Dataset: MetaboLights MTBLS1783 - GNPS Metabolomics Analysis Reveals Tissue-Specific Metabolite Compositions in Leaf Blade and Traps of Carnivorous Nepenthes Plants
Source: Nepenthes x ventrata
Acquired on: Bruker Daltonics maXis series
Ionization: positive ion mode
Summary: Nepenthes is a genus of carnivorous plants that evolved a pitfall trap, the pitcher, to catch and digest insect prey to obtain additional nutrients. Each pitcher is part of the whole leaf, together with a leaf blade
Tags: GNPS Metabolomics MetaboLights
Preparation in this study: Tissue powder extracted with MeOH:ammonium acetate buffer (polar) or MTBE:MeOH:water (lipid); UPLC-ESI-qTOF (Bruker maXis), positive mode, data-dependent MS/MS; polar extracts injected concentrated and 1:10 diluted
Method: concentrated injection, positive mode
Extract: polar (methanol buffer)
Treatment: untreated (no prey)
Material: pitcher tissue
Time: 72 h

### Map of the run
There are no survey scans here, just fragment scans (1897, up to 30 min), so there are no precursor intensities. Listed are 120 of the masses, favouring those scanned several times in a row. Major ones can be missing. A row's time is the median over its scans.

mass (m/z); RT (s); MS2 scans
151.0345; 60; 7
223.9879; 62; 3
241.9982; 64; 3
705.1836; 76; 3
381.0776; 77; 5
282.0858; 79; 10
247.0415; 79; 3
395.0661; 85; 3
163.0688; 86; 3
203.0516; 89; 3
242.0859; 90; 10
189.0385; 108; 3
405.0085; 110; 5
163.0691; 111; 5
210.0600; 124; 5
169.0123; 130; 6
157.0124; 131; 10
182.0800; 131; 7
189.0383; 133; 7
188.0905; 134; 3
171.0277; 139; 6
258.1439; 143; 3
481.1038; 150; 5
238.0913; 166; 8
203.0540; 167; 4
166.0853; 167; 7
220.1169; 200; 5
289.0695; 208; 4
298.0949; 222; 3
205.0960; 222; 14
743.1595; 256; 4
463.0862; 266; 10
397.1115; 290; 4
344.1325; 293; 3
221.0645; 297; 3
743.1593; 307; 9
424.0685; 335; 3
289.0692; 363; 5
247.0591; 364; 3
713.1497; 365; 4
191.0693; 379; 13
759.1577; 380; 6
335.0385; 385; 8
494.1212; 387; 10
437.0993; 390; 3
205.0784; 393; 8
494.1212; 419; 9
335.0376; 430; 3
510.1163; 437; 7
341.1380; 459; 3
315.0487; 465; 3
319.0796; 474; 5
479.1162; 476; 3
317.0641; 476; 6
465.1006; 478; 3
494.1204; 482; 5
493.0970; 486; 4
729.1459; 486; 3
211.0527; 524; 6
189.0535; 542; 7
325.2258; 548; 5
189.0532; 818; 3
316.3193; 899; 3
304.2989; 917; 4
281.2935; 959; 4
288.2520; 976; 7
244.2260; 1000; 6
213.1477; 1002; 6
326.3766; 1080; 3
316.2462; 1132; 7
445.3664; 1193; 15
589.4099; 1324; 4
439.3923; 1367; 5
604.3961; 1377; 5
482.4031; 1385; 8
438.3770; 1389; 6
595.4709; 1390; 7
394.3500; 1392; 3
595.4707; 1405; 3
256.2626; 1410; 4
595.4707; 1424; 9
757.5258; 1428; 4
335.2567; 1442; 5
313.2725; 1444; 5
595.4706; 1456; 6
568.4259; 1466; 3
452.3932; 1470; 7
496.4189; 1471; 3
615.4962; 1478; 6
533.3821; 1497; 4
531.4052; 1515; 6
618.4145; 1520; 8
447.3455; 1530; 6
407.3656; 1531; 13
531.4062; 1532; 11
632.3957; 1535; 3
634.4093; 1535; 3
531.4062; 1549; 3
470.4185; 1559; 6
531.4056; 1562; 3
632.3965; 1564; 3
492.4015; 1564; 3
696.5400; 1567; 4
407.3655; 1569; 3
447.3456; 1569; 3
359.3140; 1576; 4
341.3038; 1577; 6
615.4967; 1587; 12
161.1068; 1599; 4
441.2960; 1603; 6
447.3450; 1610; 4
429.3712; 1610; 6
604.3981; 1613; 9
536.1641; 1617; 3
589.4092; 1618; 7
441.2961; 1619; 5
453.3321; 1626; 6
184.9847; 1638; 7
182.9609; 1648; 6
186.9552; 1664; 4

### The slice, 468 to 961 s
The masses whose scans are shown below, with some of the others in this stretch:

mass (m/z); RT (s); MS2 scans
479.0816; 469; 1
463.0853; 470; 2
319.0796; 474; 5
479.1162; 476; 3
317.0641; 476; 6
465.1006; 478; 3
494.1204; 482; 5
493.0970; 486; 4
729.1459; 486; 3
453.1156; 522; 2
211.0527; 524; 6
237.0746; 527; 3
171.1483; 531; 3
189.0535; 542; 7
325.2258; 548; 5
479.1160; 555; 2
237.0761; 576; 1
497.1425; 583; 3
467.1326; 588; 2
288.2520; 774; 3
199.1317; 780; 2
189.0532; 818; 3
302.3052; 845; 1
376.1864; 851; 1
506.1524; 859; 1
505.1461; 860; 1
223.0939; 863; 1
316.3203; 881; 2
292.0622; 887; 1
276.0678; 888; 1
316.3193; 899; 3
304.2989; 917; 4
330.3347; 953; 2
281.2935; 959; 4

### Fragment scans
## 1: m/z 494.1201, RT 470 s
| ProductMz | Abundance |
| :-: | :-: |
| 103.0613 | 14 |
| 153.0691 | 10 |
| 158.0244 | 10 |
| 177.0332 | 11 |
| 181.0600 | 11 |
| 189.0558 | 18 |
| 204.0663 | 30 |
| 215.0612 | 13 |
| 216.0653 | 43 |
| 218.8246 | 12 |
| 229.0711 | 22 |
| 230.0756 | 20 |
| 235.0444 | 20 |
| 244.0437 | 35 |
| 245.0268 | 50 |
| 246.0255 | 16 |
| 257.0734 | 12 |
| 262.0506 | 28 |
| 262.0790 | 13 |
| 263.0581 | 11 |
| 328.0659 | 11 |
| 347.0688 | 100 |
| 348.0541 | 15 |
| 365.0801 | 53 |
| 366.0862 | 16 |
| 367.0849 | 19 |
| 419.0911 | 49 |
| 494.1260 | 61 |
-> Precursor loses C2H5NO2 to 419.0911, C5H7NO3 to 365.0801.

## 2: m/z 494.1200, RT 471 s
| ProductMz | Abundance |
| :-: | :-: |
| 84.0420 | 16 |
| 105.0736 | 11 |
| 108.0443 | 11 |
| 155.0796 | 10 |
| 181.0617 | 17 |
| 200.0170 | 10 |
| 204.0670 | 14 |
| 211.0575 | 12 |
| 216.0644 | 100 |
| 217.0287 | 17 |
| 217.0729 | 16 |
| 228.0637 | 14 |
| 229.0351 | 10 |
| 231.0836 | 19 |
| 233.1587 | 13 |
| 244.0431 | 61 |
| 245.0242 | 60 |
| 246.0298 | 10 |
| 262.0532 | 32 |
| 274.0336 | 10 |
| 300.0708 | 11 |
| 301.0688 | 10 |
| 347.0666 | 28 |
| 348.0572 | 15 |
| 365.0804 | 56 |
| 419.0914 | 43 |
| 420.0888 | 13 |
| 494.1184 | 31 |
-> Precursor loses C2H5NO2 to 419.0914, C5H7NO3 to 365.0804. Tentative composition C21H24N3O9S+.
Structure candidates for C21H23N3O9S [M+H]+, most likely first: CC1=C(SCC(NC(=O)CCC(N)C(=O)O)C(=O)NCC(=O)O)C(=O)c2c(O)cccc2C1=O (0.12); other (0.88)

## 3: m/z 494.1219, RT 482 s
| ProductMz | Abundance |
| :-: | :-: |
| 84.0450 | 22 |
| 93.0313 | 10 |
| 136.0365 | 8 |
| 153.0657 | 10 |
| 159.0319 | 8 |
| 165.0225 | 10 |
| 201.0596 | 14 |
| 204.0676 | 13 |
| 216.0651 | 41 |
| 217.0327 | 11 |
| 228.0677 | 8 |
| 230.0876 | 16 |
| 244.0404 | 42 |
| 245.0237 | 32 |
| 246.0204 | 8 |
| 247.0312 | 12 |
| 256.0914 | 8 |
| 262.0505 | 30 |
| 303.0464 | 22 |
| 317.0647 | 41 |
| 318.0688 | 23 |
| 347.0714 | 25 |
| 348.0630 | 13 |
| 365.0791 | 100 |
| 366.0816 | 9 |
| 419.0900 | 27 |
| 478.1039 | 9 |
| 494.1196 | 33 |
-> Precursor loses C2H5NO2 to 419.0900, C5H7NO3 to 365.0791. C21H24N3O9S+; most likely C21H23N3O9S as [M+H]+. No structure assigned.
Structure candidates for C21H23N3O9S [M+H]+, most likely first: CC1=C(SCC(NC(=O)CCC(N)C(=O)O)C(=O)NCC(=O)O)C(=O)c2c(O)cccc2C1=O (0.14); other (0.86)

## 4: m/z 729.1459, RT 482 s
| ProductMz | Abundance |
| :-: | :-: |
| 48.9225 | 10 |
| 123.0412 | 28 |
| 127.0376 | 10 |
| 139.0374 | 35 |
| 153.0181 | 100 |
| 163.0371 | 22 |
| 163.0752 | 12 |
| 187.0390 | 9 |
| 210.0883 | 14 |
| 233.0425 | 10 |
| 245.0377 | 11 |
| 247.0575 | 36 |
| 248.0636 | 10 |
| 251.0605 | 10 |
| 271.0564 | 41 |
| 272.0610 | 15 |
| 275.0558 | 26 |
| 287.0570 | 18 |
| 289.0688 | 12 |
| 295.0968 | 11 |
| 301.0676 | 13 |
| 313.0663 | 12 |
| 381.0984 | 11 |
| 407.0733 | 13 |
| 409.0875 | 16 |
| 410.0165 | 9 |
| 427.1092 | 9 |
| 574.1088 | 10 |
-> C37H29O16+; most likely C37H28O16 as [M+H]+. No structure assigned. A better scan would help confirm this.

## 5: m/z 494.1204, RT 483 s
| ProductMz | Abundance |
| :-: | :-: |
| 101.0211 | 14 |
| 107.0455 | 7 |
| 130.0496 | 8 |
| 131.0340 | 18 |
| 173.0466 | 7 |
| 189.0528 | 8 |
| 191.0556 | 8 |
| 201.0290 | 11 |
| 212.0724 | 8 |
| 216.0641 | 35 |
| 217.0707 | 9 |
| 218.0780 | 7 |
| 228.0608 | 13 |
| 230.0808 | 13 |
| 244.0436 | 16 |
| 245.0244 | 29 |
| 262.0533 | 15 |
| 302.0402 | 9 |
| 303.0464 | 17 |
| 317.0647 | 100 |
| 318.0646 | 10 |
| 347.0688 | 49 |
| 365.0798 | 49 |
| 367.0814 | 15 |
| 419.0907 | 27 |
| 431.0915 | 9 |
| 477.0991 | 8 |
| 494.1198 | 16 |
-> Precursor loses C2H5NO2 to 419.0907, C5H7NO3 to 365.0798. C21H24N3O9S+; most likely C21H23N3O9S as [M+H]+. No structure assigned.
Structure candidates for C21H23N3O9S [M+H]+, most likely first: CC1=C(SCC(NC(=O)CCC(N)C(=O)O)C(=O)NCC(=O)O)C(=O)c2c(O)cccc2C1=O (0.32); other (0.68)

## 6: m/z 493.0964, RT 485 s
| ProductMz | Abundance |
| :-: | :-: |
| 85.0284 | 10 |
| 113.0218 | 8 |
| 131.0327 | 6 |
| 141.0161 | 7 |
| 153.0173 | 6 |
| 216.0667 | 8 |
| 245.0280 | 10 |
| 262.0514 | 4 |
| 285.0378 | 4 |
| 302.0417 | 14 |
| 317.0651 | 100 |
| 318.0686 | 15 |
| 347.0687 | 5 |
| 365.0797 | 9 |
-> [M+H]+ of C22H20O13. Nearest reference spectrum 6-[5,7-dihydroxy-2-(4-hydroxy-3-methoxyphenyl)-4-oxochromen-3-yl]oxy-3,4,5-trihydroxyoxane-2-carboxylic acid, COc1cc(-c2oc3cc(O)cc(O)c3c(=O)c2OC2OC(C(=O)O)C(O)C(O)C2O)ccc1O; the fit is partial, so an isomer is as likely.

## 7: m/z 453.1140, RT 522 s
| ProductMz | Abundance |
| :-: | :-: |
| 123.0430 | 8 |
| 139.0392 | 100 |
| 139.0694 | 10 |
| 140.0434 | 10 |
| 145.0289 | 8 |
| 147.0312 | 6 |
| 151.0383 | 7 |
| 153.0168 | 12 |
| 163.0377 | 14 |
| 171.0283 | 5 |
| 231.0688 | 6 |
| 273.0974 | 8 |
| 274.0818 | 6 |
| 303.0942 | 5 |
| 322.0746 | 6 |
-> C24H21O9+; most likely C24H20O9 as [M+H]+. No structure assigned.
Structure candidates for C24H20O9 [M+H]+, most likely first: O=C(C=Cc1ccc(O)c(O)c1)OC1Cc2c(O)cc(O)cc2OC1c1ccc(O)c(O)c1 (0.51); Cinchonain-Ib, O=C1CC(c2ccc(O)c(O)c2)c2c(cc(O)c3c2OC(c2ccc(O)c(O)c2)C(O)C3)O1 (0.03); other (0.46)

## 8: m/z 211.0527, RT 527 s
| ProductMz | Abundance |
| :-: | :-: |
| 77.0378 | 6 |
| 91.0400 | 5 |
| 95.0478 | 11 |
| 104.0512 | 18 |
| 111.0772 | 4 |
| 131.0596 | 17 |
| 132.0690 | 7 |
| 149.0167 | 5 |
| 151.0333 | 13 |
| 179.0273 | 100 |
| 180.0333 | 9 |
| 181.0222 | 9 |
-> C9H11N2O2S+; most likely C9H10N2O2S as [M+H]+. No structure assigned.

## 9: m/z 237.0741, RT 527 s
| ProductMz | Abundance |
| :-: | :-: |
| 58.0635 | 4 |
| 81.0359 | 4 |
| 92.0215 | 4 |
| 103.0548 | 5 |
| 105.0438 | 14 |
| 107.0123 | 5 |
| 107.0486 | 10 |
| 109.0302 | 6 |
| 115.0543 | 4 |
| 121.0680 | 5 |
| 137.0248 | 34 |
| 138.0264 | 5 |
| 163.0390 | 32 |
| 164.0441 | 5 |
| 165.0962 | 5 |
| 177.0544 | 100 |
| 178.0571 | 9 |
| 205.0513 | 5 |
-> Precursor loses C2H4O2 to 177.0544. Tentative composition C12H13O5+. A better scan would help confirm this.

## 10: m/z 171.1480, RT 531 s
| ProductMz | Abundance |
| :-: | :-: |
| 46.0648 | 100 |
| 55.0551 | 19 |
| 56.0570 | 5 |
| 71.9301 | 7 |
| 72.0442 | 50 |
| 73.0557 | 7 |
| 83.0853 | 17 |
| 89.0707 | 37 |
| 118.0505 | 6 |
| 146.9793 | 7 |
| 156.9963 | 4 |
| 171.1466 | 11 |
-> Likely 3-Cyclohexyl-1,1-dimethylurea, CN(C)C(=O)NC1CCCCC1 (C9H18N2O, [M+H]+).
Structure candidates for C9H18N2O [M+H]+, most likely first: 3-Cyclohexyl-1,1-dimethylurea, CN(C)C(=O)NC1CCCCC1 (0.80); other (0.20)

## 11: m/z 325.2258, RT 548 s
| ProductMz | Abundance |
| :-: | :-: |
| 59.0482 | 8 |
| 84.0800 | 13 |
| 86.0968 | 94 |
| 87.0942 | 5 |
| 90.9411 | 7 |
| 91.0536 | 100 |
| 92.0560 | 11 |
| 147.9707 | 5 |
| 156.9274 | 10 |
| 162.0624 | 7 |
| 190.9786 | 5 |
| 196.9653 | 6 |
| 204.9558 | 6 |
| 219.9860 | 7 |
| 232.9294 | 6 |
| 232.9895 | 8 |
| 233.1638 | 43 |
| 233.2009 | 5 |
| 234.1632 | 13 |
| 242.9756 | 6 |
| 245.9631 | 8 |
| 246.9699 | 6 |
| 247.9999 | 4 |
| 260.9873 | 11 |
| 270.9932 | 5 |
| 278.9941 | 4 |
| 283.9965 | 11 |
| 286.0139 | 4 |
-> The ion is C21H29N2O+. A better scan would help confirm this.

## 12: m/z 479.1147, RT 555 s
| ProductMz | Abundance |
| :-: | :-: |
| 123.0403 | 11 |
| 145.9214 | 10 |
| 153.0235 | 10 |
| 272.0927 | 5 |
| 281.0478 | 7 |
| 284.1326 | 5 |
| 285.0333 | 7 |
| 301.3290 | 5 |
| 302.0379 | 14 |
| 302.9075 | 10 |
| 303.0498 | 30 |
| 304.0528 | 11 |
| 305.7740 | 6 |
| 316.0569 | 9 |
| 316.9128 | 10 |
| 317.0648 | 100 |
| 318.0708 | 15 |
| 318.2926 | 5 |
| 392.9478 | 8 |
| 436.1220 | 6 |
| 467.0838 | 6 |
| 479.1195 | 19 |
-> The ion is C22H23O12+.

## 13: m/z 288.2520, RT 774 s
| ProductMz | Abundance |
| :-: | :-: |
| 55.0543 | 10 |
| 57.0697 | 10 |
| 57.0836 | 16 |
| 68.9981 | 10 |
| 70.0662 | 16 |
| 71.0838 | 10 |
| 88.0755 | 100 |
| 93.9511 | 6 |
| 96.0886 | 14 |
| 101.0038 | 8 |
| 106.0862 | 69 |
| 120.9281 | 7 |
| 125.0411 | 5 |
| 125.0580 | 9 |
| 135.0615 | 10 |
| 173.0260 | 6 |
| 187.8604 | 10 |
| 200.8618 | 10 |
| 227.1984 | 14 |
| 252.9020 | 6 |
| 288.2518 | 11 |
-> Tentatively Lauryl diethanolamide, CCCCCCCCCCCC(=O)N(CCO)CCO or a related isomer (C16H33NO3, [M+H]+).
Structure candidates for C16H33NO3 [M+H]+, most likely first: Lauryl diethanolamide, CCCCCCCCCCCC(=O)N(CCO)CCO (0.39); 2-(2-hydroxyethylamino)ethyl dodecanoate, CCCCCCCCCCCC(=O)OCCNCCO (0.03); other (0.58)

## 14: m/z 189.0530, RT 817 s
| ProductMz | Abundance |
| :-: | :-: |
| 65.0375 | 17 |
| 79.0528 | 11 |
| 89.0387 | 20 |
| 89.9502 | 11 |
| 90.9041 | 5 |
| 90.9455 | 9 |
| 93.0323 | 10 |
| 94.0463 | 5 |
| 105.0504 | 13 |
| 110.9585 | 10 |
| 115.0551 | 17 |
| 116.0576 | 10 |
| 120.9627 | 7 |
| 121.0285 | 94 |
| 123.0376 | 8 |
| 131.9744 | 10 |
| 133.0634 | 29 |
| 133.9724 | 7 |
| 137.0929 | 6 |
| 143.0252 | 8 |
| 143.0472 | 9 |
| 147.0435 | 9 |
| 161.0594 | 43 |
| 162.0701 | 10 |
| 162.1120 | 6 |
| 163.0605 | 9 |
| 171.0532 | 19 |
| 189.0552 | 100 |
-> C11H9O3+; most likely C11H8O3 as [M+H]+. No structure assigned.
Structure candidates for C11H8O3 [M+H]+, most likely first: Plumbagin, CC1=CC(=O)c2c(O)cccc2C1=O (0.26); 6-hydroxy-2-methyl-1,4-naphthoquinone, CC1=CC(=O)c2cc(O)ccc2C1=O (0.05); Isoplumbagin, CC1=CC(=O)c2cccc(O)c2C1=O (0.05); other (0.64)

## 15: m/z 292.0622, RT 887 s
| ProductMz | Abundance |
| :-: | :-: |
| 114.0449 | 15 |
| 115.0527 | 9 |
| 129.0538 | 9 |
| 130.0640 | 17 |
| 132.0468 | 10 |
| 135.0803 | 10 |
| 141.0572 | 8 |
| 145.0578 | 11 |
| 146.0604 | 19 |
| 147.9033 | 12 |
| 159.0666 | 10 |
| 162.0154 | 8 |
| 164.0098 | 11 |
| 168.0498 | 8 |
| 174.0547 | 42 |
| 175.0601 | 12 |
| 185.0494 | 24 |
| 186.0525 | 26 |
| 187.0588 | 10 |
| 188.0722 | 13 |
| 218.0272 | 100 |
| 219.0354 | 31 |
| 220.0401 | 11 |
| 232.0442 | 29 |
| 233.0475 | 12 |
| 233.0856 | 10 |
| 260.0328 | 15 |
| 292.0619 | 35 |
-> C14H14NO4S+; most likely C14H13NO4S as [M+H]+. No structure assigned.
Structure candidates for C14H13NO4S [M+H]+, most likely first: COC(=O)CSc1nc2cc3c(cc2cc1C)OCO3 (0.48); other (0.52)

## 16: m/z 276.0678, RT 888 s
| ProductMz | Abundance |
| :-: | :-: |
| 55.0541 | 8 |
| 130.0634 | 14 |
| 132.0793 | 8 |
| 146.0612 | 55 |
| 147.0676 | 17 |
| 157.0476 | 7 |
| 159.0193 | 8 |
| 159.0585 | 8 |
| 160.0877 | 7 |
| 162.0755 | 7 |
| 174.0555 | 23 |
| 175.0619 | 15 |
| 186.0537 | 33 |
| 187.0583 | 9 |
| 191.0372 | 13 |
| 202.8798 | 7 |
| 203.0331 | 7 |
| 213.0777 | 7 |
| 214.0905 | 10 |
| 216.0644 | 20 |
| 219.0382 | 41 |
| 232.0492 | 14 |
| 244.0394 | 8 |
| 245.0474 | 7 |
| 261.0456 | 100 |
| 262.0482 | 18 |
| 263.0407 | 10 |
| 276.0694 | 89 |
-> C14H14NO3S+; most likely C14H13NO3S as [M+H]+. No structure assigned. A better scan would help confirm this.

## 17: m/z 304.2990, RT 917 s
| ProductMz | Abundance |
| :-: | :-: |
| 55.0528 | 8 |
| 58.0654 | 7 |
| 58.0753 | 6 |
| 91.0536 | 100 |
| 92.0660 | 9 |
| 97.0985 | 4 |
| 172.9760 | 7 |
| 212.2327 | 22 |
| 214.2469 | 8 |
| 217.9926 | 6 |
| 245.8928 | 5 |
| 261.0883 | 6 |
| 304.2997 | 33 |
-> The ion is C21H38N+.

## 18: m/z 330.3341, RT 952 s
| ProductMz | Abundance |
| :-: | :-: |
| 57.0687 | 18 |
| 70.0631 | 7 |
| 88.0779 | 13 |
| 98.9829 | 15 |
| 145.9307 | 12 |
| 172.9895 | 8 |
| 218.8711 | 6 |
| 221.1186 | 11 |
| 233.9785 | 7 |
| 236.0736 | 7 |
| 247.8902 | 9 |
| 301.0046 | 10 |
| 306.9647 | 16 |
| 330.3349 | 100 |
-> Tentative composition C20H44NO2+.

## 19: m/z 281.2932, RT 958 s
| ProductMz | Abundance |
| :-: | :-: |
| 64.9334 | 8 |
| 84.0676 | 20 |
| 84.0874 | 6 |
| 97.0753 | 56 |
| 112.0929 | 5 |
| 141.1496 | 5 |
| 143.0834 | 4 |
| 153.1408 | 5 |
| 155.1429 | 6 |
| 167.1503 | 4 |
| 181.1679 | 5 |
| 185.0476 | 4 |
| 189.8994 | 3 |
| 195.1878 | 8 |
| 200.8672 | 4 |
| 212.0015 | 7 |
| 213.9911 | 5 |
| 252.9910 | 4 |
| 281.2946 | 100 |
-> C18H37N2+; most likely C18H36N2 as [M+H]+. No structure assigned. A better scan would help confirm this.
Structure candidates for C18H36N2 [M+H]+, most likely first: 2-pentadecyl-4,5-dihydro-1H-imidazole, CCCCCCCCCCCCCCCC1=NCCN1 (0.43); other (0.57)

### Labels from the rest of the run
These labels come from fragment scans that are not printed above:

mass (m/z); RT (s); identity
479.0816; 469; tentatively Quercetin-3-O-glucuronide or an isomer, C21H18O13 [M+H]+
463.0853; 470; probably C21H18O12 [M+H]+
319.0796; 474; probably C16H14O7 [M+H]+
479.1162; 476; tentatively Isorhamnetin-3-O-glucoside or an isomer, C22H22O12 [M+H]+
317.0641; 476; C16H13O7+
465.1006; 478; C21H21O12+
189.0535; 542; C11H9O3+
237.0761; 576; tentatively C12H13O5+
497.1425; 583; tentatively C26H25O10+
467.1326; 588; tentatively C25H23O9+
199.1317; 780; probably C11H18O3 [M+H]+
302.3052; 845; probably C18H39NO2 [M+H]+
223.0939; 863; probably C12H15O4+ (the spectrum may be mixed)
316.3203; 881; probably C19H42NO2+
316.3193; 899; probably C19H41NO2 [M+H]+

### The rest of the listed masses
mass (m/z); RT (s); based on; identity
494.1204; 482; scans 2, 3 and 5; probably C21H23N3O9S [M+H]+
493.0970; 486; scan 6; tentatively 6-[5,7-dihydroxy-2-(4-hydroxy-3-methoxyphenyl)-4-oxochromen-3-yl]oxy-3,4,5-trihydroxyoxane-2-carboxylic acid or an isomer, C22H20O13 [M+H]+
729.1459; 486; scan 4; probably C37H28O16 [M+H]+
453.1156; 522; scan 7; probably C24H20O9 [M+H]+
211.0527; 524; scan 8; probably C9H10N2O2S [M+H]+
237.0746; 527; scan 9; tentatively C12H13O5+
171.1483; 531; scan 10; likely 3-Cyclohexyl-1,1-dimethylurea, C9H18N2O [M+H]+
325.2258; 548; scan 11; probably C21H29N2O+
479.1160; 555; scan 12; C22H23O12+
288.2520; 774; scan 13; tentatively Lauryl diethanolamide or an isomer, C16H33NO3 [M+H]+, usually a lab contaminant
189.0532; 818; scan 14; probably C11H8O3 [M+H]+
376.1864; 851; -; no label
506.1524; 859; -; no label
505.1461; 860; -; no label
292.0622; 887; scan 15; probably C14H13NO4S [M+H]+
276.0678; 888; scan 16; probably C14H13NO3S [M+H]+
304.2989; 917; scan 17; C21H38N+
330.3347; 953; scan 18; tentatively C20H44NO2+
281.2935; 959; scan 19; probably C18H36N2 [M+H]+